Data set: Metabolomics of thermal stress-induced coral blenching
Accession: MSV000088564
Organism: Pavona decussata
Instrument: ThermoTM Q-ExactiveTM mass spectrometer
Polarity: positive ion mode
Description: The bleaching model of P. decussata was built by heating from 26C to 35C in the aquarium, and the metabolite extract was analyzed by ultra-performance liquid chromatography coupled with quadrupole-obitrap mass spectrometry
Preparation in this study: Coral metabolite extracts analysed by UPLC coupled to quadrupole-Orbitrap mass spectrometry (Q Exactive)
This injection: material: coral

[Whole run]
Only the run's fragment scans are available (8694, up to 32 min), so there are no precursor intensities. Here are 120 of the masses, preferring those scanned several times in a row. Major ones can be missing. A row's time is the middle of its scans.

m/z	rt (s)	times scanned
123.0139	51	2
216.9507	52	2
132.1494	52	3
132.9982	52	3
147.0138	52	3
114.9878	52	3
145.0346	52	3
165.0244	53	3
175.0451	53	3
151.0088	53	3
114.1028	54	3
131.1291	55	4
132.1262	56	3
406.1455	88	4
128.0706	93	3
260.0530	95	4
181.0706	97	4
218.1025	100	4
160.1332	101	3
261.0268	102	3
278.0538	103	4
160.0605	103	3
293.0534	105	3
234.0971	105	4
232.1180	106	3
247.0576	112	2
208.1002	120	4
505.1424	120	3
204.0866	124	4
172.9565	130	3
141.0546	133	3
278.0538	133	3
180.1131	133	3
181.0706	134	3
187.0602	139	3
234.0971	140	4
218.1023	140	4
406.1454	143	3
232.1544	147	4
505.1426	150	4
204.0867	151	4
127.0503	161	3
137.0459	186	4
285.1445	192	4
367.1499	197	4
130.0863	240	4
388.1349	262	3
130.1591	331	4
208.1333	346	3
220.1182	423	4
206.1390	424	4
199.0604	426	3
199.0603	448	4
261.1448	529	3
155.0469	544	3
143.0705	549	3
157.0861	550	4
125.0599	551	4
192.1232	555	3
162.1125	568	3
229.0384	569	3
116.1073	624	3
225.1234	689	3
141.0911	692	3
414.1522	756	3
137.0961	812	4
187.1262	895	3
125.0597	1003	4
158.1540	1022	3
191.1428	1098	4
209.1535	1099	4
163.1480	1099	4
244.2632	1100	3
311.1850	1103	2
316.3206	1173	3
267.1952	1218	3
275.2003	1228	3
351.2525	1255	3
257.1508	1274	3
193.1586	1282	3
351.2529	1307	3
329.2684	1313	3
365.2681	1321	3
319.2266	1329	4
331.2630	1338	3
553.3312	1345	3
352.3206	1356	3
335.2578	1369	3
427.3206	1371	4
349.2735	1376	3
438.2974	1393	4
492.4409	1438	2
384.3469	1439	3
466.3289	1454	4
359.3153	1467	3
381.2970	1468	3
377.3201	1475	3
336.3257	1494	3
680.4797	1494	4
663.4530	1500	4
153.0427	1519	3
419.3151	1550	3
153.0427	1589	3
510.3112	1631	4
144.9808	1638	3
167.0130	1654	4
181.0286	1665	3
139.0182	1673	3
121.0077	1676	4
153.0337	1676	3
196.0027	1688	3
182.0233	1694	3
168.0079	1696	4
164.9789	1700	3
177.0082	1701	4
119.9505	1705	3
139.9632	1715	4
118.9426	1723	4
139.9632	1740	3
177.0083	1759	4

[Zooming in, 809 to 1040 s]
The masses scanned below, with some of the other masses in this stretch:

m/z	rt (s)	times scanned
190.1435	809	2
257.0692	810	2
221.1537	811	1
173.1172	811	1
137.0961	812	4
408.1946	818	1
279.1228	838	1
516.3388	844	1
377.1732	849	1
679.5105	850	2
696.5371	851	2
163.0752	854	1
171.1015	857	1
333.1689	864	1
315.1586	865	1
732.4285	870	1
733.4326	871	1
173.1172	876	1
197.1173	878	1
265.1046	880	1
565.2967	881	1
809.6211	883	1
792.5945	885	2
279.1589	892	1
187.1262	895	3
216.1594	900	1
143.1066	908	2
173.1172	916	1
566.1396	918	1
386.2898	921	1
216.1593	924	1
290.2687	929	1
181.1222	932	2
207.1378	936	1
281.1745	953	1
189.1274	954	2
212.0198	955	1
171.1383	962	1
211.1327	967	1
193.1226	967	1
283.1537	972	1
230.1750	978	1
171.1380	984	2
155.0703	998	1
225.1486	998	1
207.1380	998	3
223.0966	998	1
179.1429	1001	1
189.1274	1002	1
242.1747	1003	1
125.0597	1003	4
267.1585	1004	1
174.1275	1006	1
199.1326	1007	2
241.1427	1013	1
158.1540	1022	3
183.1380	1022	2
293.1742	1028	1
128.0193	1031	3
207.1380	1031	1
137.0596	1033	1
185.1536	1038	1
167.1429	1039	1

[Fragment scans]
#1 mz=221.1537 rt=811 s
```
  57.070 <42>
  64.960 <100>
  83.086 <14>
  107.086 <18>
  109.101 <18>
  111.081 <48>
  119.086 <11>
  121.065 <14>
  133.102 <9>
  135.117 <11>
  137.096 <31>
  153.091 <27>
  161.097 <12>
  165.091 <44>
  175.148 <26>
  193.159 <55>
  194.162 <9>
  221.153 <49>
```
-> Ion C14H21O2+, likely [M+H]+ of C14H20O2; structure open. Estimated probability 0.76.
Candidates for C14H20O2 [M+H]+, with the chance of each:
- 14% 2,6-Di-tert-butyl-1,4-benzoquinone, CC(C)(C)C1=CC(=O)C=C(C(C)(C)C)C1=O
- 7% 3,5-Di-tert-butyl-o-benzoquinone, CC(C)(C)C1=CC(=O)C(=O)C(C(C)(C)C)=C1
- 5% CC(C)(C)C1=CC(=O)C(C(C)(C)C)=CC1=O
- 74% none of these
Assigned peaks:
- 57.070 C4H9+
- 83.086 C6H11+
- 107.086 C8H11+
- 109.101 C8H13+
- 111.081 C7H11O+
- 119.086 C9H11+
- 121.065 C8H9O+
- 133.102 C10H13+
- 135.117 C10H15+
- 137.096 C9H13O+
- 153.091 C9H13O2+
- 161.097 C11H13O+
- 165.091 C10H13O2+
- 175.148 C13H19+
- 193.159 C13H21O+
- 221.153 precursor

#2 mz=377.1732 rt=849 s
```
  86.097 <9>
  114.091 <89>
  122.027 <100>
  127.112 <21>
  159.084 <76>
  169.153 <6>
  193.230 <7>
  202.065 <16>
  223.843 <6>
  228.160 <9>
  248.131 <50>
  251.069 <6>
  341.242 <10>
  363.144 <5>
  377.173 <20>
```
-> Ion C16H29N2O6S+, likely [M+H]+ of C16H28N2O6S; structure open. This scan alone may not settle the call. Estimated probability 0.80.
Candidates for C16H28N2O6S [M+H]+, with the chance of each:
- 16% CCCCCC(=O)CCSCC(NC(=O)CCC(N)C(=O)O)C(=O)O (in silico)
- 84% none of these
Assigned peaks:
- 86.097 C5H12N+
- 114.091 C6H12NO+
- 122.027 C3H8NO2S+
- 127.112 C8H15O+
- 159.084 C8H15OS+
- 202.065 C15H8N+
- 228.160 C12H22NO3+
- 248.131 C11H22NO3S+
- 377.173 precursor

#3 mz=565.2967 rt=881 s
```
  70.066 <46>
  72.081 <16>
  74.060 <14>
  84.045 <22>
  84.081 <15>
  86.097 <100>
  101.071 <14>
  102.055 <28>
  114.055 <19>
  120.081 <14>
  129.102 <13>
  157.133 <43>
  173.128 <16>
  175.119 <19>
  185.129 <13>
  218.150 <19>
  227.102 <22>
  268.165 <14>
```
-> Small ions: 129.102 C6H13N2O+, 120.081 C8H10N+, 114.055 C5H8NO2+, 102.055 C4H8NO2+, 101.071 C4H9N2O+, 86.097 C5H12N+, 84.081 C5H10N+, 84.045 C4H6NO+, 74.060 C3H8NO+, 72.081 C4H10N+, 70.066 C4H8N+. Often a marker: 86.097 (leucine or isoleucine immonium), 84.081 (lysine or pipecolate immonium), 84.045 (glutamate or glutamine fragment); isomers are possible. No formula scored well. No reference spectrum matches.

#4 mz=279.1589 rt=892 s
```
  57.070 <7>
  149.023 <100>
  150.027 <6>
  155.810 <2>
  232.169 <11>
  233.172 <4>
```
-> Candidate ion formulas, none certain: C16H23O4+, score 0.66. If right, neutral C16H22O4, [M+H]+. Assuming C16H23O4+: assigned product ions: 149.023 C8H5O3+, 57.070 C4H9+. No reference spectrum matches.

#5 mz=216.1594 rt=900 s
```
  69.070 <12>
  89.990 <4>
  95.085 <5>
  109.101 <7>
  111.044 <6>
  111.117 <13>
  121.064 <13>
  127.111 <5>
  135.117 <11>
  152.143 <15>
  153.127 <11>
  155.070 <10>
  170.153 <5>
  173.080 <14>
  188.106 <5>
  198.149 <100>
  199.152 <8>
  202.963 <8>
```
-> Ion C11H22NO3+, likely [M+H]+ of C11H21NO3; structure open. Estimated probability 0.84.
Assigned peaks:
- 69.070 C5H9+
- 95.085 C7H11+
- 109.101 C8H13+
- 111.044 C6H7O2+
- 111.117 C8H15+
- 121.064 C8H9O+
- 127.111 C8H15O+
- 135.117 C10H15+
- 152.143 C10H18N+
- 153.127 C10H17O+
- 170.153 C10H20NO+
- 198.149 C11H20NO2+

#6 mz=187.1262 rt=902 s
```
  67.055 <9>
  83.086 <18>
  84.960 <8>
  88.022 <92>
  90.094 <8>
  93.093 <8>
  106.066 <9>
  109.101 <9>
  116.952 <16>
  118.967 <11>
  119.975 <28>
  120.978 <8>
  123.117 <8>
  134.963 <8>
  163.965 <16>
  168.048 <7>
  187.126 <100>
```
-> [M+H]+ of C9H18N2S; best candidate, uncertain: 3-cyclohexyl-1,1-dimethylthiourea, CN(C)C(=S)NC1CCCCC1. Estimated probability 0.70.
Candidates for C9H18N2S [M+H]+, with the chance of each:
- 70% 3-cyclohexyl-1,1-dimethylthiourea, CN(C)C(=S)NC1CCCCC1
- 30% none of these
Assigned peaks:
- 67.055 C5H7+
- 83.086 C6H11+
- 88.022 C3H6NS+
- 109.101 C8H13+
- 123.117 C9H15+
- 187.126 precursor

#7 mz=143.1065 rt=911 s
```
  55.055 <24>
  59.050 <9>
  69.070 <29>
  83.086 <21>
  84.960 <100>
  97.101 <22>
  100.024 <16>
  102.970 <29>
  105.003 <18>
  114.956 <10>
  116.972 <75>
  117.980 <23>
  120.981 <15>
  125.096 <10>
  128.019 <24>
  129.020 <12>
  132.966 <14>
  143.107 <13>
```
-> Ion C8H15O2+, likely [M+H]+ of C8H14O2; structure open. Much of the strong signal is not assigned to this ion.

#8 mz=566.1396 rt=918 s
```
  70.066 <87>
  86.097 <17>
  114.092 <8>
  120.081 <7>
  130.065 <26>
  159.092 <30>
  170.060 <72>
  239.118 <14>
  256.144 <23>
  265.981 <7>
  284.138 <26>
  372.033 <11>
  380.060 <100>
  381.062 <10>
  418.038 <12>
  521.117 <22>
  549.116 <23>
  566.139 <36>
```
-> Mass differences fit NH3 to 549.116. Small ions: 159.092 C10H11N2+, 130.065 C9H8N+, 120.081 C8H10N+, 114.092 C6H12NO+, 86.097 C5H12N+, 70.066 C4H8N+. Often a marker: 159.092 (tryptophan immonium), 130.065 (indole methylene), 86.097 (leucine or isoleucine immonium); isomers are possible. No formula scored well. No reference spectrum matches.

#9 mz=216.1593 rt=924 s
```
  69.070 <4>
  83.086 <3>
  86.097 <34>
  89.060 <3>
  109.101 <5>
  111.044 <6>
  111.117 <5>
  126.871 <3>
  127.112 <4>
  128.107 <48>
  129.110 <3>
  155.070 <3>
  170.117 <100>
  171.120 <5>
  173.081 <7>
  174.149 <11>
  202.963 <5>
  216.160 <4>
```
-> Ethyl 3-(N-butylacetamido)propionate, CCCCN(CCC(=O)OCC)C(C)=O; C11H21NO3, [M+H]+. No standard was run. Estimated probability 0.93.
Candidates for C11H21NO3 [M+H]+, with the chance of each:
- 93% Ethyl 3-(N-butylacetamido)propionate, CCCCN(CCC(=O)OCC)C(C)=O
- 7% none of these
Assigned peaks:
- 86.097 C5H12N+
- 109.101 C8H13+
- 111.044 C6H7O2+
- 111.117 C8H15+
- 127.112 C8H15O+
- 128.107 C7H14NO+ (piece *CN(CCCC)C(C)=O)
- 170.117 C9H16NO2+
- 174.149 C9H20NO2+
- 216.160 precursor

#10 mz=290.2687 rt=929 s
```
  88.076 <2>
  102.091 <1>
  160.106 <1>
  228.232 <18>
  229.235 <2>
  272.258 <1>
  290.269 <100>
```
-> Ion C16H36NO3+, likely [M+H]+ of C16H35NO3; structure open. Estimated probability 0.81.
Candidates for C16H35NO3 [M+H]+, with the chance of each:
- 23% N,N-bis(2-hydroxyethyl)dodecan-1-amine oxide, CCCCCCCCCCCC[N+]([O-])(CCO)CCO
- 21% 2-[decyl-[2-(2-hydroxyethoxy)ethyl]amino]ethanol, CCCCCCCCCCN(CCO)CCOCCO
- 5% 1-[bis(2-hydroxyethyl)amino]dodecan-2-ol, CCCCCCCCCCC(O)CN(CCO)CCO
- 51% none of these
Assigned peaks:
- 88.076 C4H10NO+
- 228.232 C14H30NO+
- 272.258 C16H34NO2+
- 290.269 precursor

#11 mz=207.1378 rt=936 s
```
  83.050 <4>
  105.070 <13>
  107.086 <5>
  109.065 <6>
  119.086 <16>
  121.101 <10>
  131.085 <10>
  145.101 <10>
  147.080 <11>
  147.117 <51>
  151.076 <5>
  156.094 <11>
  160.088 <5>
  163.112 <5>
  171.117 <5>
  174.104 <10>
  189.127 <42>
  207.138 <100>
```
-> Ion C13H19O2+, likely [M+H]+ of C13H18O2; structure open. Estimated probability 0.76.
Candidates for C13H18O2 [M+H]+, with the chance of each:
- 5% CC1=CCC2(O1)C(C)=CC(=O)CC2(C)C
- 5% 4-Oxo-b-ionone, CC(=O)C=CC1=C(C)C(=O)CCC1(C)C
- 5% 3,5,5-trimethyl-4-[(E)-3-oxobut-1-enyl]cyclohex-2-en-1-one, CC(=O)C=CC1C(C)=CC(=O)CC1(C)C
- 3% C=C1C=CCC(C)(C)C1(O)C=CC(C)=O
- 82% none of these
Assigned peaks:
- 83.050 C5H7O+
- 105.070 C8H9+
- 107.086 C8H11+
- 109.065 C7H9O+
- 119.086 C9H11+
- 121.101 C9H13+
- 131.085 C10H11+
- 145.101 C11H13+
- 147.080 C10H11O+
- 147.117 C11H15+
- 151.076 C9H11O2+
- 156.094 C12H12+•
- 163.112 C11H15O+
- 171.117 C13H15+
- 174.104 C12H14O+•
- 189.127 C13H17O+
- 207.138 precursor

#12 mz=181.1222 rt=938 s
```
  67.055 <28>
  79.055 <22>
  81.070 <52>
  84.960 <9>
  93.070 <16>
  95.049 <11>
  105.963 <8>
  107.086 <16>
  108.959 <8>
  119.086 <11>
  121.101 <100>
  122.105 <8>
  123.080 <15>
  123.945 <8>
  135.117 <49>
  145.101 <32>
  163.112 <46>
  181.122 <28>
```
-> Composition C11H17O2+; not identified further. Estimated probability 1.00.
Assigned peaks:
- 67.055 C5H7+
- 79.055 C6H7+
- 81.070 C6H9+
- 93.070 C7H9+
- 95.049 C6H7O+
- 107.086 C8H11+
- 119.086 C9H11+
- 121.101 C9H13+
- 123.080 C8H11O+
- 135.117 C10H15+
- 145.101 C11H13+
- 163.112 C11H15O+
- 181.122 precursor

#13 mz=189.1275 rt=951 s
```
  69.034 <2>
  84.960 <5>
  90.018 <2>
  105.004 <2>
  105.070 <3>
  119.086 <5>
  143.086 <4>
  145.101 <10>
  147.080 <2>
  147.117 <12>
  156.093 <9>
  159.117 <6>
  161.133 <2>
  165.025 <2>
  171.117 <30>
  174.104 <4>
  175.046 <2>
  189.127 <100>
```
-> Composition C13H17O+; not identified further. Estimated probability 1.00.
Assigned peaks:
- 69.034 C4H5O+
- 105.070 C8H9+
- 119.086 C9H11+
- 143.086 C11H11+
- 145.101 C11H13+
- 147.080 C10H11O+
- 147.117 C11H15+
- 156.093 C12H12+•
- 159.117 C12H15+
- 161.133 C12H17+
- 171.117 C13H15+
- 174.104 C12H14O+•
- 189.127 precursor

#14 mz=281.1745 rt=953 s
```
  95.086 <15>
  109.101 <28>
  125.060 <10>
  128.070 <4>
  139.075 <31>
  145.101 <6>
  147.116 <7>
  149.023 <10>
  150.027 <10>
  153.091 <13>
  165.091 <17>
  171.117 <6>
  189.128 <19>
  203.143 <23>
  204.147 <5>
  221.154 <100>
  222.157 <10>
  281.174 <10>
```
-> Ion C16H25O4+, likely [M+H]+ of C16H24O4; structure open. Estimated probability 0.96.
Candidates for C16H24O4 [M+H]+, with the chance of each:
- 10% C=C(C)C(CCC1(C)CCC(OC)=CC1=O)OC(C)=O
- 3% COC1=C2C(C(C)C)CCC(C)(OC(C)=O)C2CC1=O
- 87% none of these
Assigned peaks:
- 95.086 C7H11+
- 109.101 C8H13+
- 125.060 C7H9O2+
- 139.075 C8H11O2+
- 145.101 C11H13+
- 147.116 C11H15+
- 149.023 C8H5O3+
- 153.091 C9H13O2+
- 165.091 C10H13O2+
- 171.117 C13H15+
- 189.128 C13H17O+
- 203.143 C14H19O+
- 221.154 C14H21O2+
- 281.174 precursor

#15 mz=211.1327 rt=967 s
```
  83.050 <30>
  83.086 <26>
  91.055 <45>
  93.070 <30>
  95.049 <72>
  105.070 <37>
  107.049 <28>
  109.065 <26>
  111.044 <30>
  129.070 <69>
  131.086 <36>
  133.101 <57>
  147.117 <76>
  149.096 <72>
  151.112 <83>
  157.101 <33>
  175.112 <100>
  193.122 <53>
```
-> Ion C12H19O3+, likely [M+H]+ of C12H18O3; structure open. Estimated probability 0.85.
Candidates for C12H18O3 [M+H]+, with the chance of each:
- 28% Jasmonic acid, CCC=CCC1C(=O)CCC1CC(=O)O
- 15% 7-[(3R)-3-hydroxy-5-oxocyclopenten-1-yl]heptanal, O=CCCCCCCC1=CC(O)CC1=O
- 5% CC=CCC1C(=O)CC(O)C1C=CCO
- 3% O=C(O)CC1C(=O)CCC2CCCCC21
- 49% none of these
Assigned peaks:
- 83.050 C5H7O+
- 83.086 C6H11+
- 91.055 C7H7+
- 93.070 C7H9+
- 95.049 C6H7O+
- 105.070 C8H9+
- 107.049 C7H7O+
- 109.065 C7H9O+
- 111.044 C6H7O2+
- 129.070 C10H9+
- 131.086 C10H11+
- 133.101 C10H13+
- 147.117 C11H15+
- 149.096 C10H13O+
- 151.112 C10H15O+
- 157.101 C12H13+
- 175.112 C12H15O+
- 193.122 C12H17O2+

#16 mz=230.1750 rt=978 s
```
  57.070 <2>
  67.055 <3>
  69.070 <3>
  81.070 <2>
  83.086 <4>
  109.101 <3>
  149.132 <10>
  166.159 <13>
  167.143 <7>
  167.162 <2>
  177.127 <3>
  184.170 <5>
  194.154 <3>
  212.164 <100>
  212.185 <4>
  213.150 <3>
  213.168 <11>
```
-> Ion C12H24NO3+, likely [M+H]+ of C12H23NO3; structure open. Estimated probability 0.96.
Candidates for C12H23NO3 [M+H]+, with the chance of each:
- 21% 12-amino-12-oxododecanoic acid, NC(=O)CCCCCCCCCCC(=O)O (in silico)
- 79% none of these
Assigned peaks:
- 149.132 C11H17+
- 166.159 C11H20N+
- 167.143 C11H19O+
- 184.170 C11H22NO+
- 212.164 C12H22NO2+

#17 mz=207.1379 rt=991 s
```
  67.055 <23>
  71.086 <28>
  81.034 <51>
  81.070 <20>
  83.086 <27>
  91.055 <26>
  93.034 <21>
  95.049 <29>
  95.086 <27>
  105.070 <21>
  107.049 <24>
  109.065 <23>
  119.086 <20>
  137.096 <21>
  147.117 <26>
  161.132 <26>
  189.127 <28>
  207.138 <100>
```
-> Composition C13H19O2+; not identified further. Estimated probability 1.00.
Assigned peaks:
- 67.055 C5H7+
- 71.086 C5H11+
- 81.034 C5H5O+
- 81.070 C6H9+
- 83.086 C6H11+
- 91.055 C7H7+
- 93.034 C6H5O+
- 95.049 C6H7O+
- 95.086 C7H11+
- 105.070 C8H9+
- 107.049 C7H7O+
- 109.065 C7H9O+
- 119.086 C9H11+
- 137.096 C9H13O+
- 147.117 C11H15+
- 161.132 C12H17+
- 189.127 C13H17O+
- 207.138 precursor

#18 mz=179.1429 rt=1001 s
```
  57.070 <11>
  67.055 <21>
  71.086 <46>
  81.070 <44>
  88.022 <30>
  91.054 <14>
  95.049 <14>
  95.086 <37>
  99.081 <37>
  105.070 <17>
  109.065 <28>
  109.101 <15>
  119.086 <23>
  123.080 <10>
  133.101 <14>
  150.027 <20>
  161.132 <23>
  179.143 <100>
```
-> Composition C12H19O+; not identified further. Estimated probability 0.98.
Assigned peaks:
- 57.070 C4H9+
- 67.055 C5H7+
- 71.086 C5H11+
- 81.070 C6H9+
- 91.054 C7H7+
- 95.049 C6H7O+
- 95.086 C7H11+
- 99.081 C6H11O+
- 105.070 C8H9+
- 109.065 C7H9O+
- 109.101 C8H13+
- 119.086 C9H11+
- 123.080 C8H11O+
- 133.101 C10H13+
- 161.132 C12H17+
- 179.143 precursor

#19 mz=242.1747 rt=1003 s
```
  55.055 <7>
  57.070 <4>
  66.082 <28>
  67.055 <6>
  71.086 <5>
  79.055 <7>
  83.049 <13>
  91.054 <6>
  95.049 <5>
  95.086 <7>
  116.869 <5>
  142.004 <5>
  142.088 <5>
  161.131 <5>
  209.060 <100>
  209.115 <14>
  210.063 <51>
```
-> Tentative composition C13H24NO3+. This ion alone may not settle the call. Much of the strong signal is not assigned to this ion.

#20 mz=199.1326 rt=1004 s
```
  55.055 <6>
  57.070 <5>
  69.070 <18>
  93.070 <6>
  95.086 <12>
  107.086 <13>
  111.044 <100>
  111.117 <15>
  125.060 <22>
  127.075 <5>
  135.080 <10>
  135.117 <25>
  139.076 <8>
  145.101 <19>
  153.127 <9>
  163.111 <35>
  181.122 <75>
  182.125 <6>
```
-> Composition C11H19O3+; not identified further. Estimated probability 1.00.
Assigned peaks:
- 55.055 C4H7+
- 57.070 C4H9+
- 69.070 C5H9+
- 93.070 C7H9+
- 95.086 C7H11+
- 107.086 C8H11+
- 111.044 C6H7O2+
- 111.117 C8H15+
- 125.060 C7H9O2+
- 127.075 C7H11O2+
- 135.080 C9H11O+
- 135.117 C10H15+
- 139.076 C8H11O2+
- 145.101 C11H13+
- 153.127 C10H17O+
- 163.111 C11H15O+
- 181.122 C11H17O2+

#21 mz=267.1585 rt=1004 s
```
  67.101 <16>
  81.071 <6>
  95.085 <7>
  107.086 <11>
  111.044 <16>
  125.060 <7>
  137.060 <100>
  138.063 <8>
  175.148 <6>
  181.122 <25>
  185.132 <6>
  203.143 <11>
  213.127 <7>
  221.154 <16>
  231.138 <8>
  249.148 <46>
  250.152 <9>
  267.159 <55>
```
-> Composition C15H23O4+; not identified further. Estimated probability 1.00.
Assigned peaks:
- 81.071 C6H9+
- 95.085 C7H11+
- 107.086 C8H11+
- 111.044 C6H7O2+
- 125.060 C7H9O2+
- 137.060 C8H9O2+
- 175.148 C13H19+
- 181.122 C11H17O2+
- 185.132 C14H17+
- 203.143 C14H19O+
- 221.154 C14H21O2+
- 231.138 C15H19O2+
- 249.148 C15H21O3+
- 267.159 precursor

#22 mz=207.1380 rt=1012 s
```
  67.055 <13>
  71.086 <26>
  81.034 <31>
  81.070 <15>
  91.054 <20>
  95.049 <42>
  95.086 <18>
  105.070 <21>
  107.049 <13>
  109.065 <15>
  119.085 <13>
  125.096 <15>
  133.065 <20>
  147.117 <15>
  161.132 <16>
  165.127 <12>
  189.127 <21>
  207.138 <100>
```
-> Composition C13H19O2+; not identified further. Estimated probability 1.00.
Assigned peaks:
- 67.055 C5H7+
- 71.086 C5H11+
- 81.034 C5H5O+
- 81.070 C6H9+
- 91.054 C7H7+
- 95.049 C6H7O+
- 95.086 C7H11+
- 105.070 C8H9+
- 107.049 C7H7O+
- 109.065 C7H9O+
- 119.085 C9H11+
- 125.096 C8H13O+
- 133.065 C9H9O+
- 147.117 C11H15+
- 161.132 C12H17+
- 165.127 C11H17O+
- 189.127 C13H17O+
- 207.138 precursor

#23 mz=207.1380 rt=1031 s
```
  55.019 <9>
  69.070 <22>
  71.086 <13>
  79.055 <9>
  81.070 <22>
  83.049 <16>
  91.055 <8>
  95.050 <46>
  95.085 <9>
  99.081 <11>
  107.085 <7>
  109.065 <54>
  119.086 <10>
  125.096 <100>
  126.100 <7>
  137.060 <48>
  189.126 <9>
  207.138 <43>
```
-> Composition C13H19O2+; not identified further. Estimated probability 0.99.
Assigned peaks:
- 55.019 C3H3O+
- 69.070 C5H9+
- 71.086 C5H11+
- 79.055 C6H7+
- 81.070 C6H9+
- 83.049 C5H7O+
- 91.055 C7H7+
- 95.050 C6H7O+
- 95.085 C7H11+
- 99.081 C6H11O+
- 107.085 C8H11+
- 109.065 C7H9O+
- 119.086 C9H11+
- 125.096 C8H13O+
- 137.060 C8H9O2+
- 207.138 precursor

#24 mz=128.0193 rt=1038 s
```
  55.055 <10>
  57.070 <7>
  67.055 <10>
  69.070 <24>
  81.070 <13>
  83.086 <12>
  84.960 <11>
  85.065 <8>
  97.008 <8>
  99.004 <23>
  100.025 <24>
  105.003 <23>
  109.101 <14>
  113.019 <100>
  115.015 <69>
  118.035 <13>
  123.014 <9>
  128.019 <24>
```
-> Mass differences fit CO to 100.025. No formula scored well. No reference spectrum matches.

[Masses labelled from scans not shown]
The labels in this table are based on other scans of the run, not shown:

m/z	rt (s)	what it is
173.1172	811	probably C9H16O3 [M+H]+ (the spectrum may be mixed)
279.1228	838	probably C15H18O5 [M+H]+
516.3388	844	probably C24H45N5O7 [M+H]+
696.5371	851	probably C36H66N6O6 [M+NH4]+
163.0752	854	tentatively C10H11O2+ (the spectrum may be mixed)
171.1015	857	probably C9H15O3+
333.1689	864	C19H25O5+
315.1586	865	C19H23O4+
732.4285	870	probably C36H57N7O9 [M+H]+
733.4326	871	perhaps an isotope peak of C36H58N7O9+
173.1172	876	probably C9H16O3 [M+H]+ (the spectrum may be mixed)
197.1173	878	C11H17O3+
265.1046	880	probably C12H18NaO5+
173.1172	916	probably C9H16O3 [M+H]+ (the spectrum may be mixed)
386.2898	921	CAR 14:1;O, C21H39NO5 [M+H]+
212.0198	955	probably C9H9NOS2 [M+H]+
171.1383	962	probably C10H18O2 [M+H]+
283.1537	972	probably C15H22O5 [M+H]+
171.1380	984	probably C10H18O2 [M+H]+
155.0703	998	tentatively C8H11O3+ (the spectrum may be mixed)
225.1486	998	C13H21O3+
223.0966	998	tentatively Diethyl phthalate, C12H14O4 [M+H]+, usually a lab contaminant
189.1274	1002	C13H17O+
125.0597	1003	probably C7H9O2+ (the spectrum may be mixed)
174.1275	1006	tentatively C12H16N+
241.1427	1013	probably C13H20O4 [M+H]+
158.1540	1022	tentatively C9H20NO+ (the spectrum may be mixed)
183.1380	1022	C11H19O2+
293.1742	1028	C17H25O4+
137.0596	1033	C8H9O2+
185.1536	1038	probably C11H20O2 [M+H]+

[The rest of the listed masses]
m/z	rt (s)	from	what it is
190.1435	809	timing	probably [M+NH4]+ of the molecule that gives 173.1172 (C9H16O3)
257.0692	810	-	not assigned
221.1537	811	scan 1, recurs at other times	probably C14H20O2 [M+H]+ (perhaps background, or a peak's tail)
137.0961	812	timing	probably [M+H-2H2O]+ of the molecule that gives 173.1172 (C9H16O3)
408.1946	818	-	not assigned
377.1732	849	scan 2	probably C16H28N2O6S [M+H]+
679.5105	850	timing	probably [M+H]+ of the molecule that gives 696.5371 (C36H66N6O6)
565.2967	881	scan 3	not assigned
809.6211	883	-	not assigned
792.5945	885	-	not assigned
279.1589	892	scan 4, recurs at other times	not assigned (perhaps background, or a peak's tail)
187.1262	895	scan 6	tentatively 3-cyclohexyl-1,1-dimethylthiourea, C9H18N2S [M+H]+
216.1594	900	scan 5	probably C11H21NO3 [M+H]+
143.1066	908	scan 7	probably C8H14O2 [M+H]+ (the spectrum may be mixed)
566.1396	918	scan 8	not assigned
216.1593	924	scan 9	Ethyl 3-(N-butylacetamido)propionate, C11H21NO3 [M+H]+
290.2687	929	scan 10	probably C16H35NO3 [M+H]+
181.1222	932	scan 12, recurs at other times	C11H17O2+ (perhaps background, or a peak's tail)
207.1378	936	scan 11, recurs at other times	probably C13H18O2 [M+H]+ (perhaps background, or a peak's tail)
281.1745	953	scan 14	probably C16H24O4 [M+H]+
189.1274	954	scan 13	C13H17O+
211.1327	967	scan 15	probably C12H18O3 [M+H]+
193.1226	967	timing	probably [M+H-H2O]+ of the molecule that gives 211.1327 (C12H18O3)
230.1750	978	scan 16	probably C12H23NO3 [M+H]+
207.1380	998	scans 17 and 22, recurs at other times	C13H19O2+ (perhaps background, or a peak's tail)
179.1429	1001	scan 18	C12H19O+
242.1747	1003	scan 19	tentatively C13H24NO3+ (the spectrum may be mixed)
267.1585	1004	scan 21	C15H23O4+
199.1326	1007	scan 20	C11H19O3+
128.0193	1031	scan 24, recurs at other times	not assigned (perhaps background, or a peak's tail)
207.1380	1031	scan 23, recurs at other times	C13H19O2+ (perhaps background, or a peak's tail)
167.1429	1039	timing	probably [M+H-H2O]+ of the molecule that gives 185.1536 (C11H20O2)

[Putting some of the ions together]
- At 811 s, 3 masses probably come from one molecule, C9H16O3: 173.1172 [M+H]+, 190.1435 [M+NH4]+ and 137.0961 [M+H-2H2O]+.
- At 851 s, 2 masses probably come from one molecule, C36H66N6O6: 696.5371 [M+NH4]+ and 679.5105 [M+H]+.
- At 967 s, 2 masses probably come from one molecule, C12H18O3: 211.1327 [M+H]+ and 193.1226 [M+H-H2O]+.
- At 1038 s, 2 masses probably come from one molecule, C11H20O2: 185.1536 [M+H]+ and 167.1429 [M+H-H2O]+.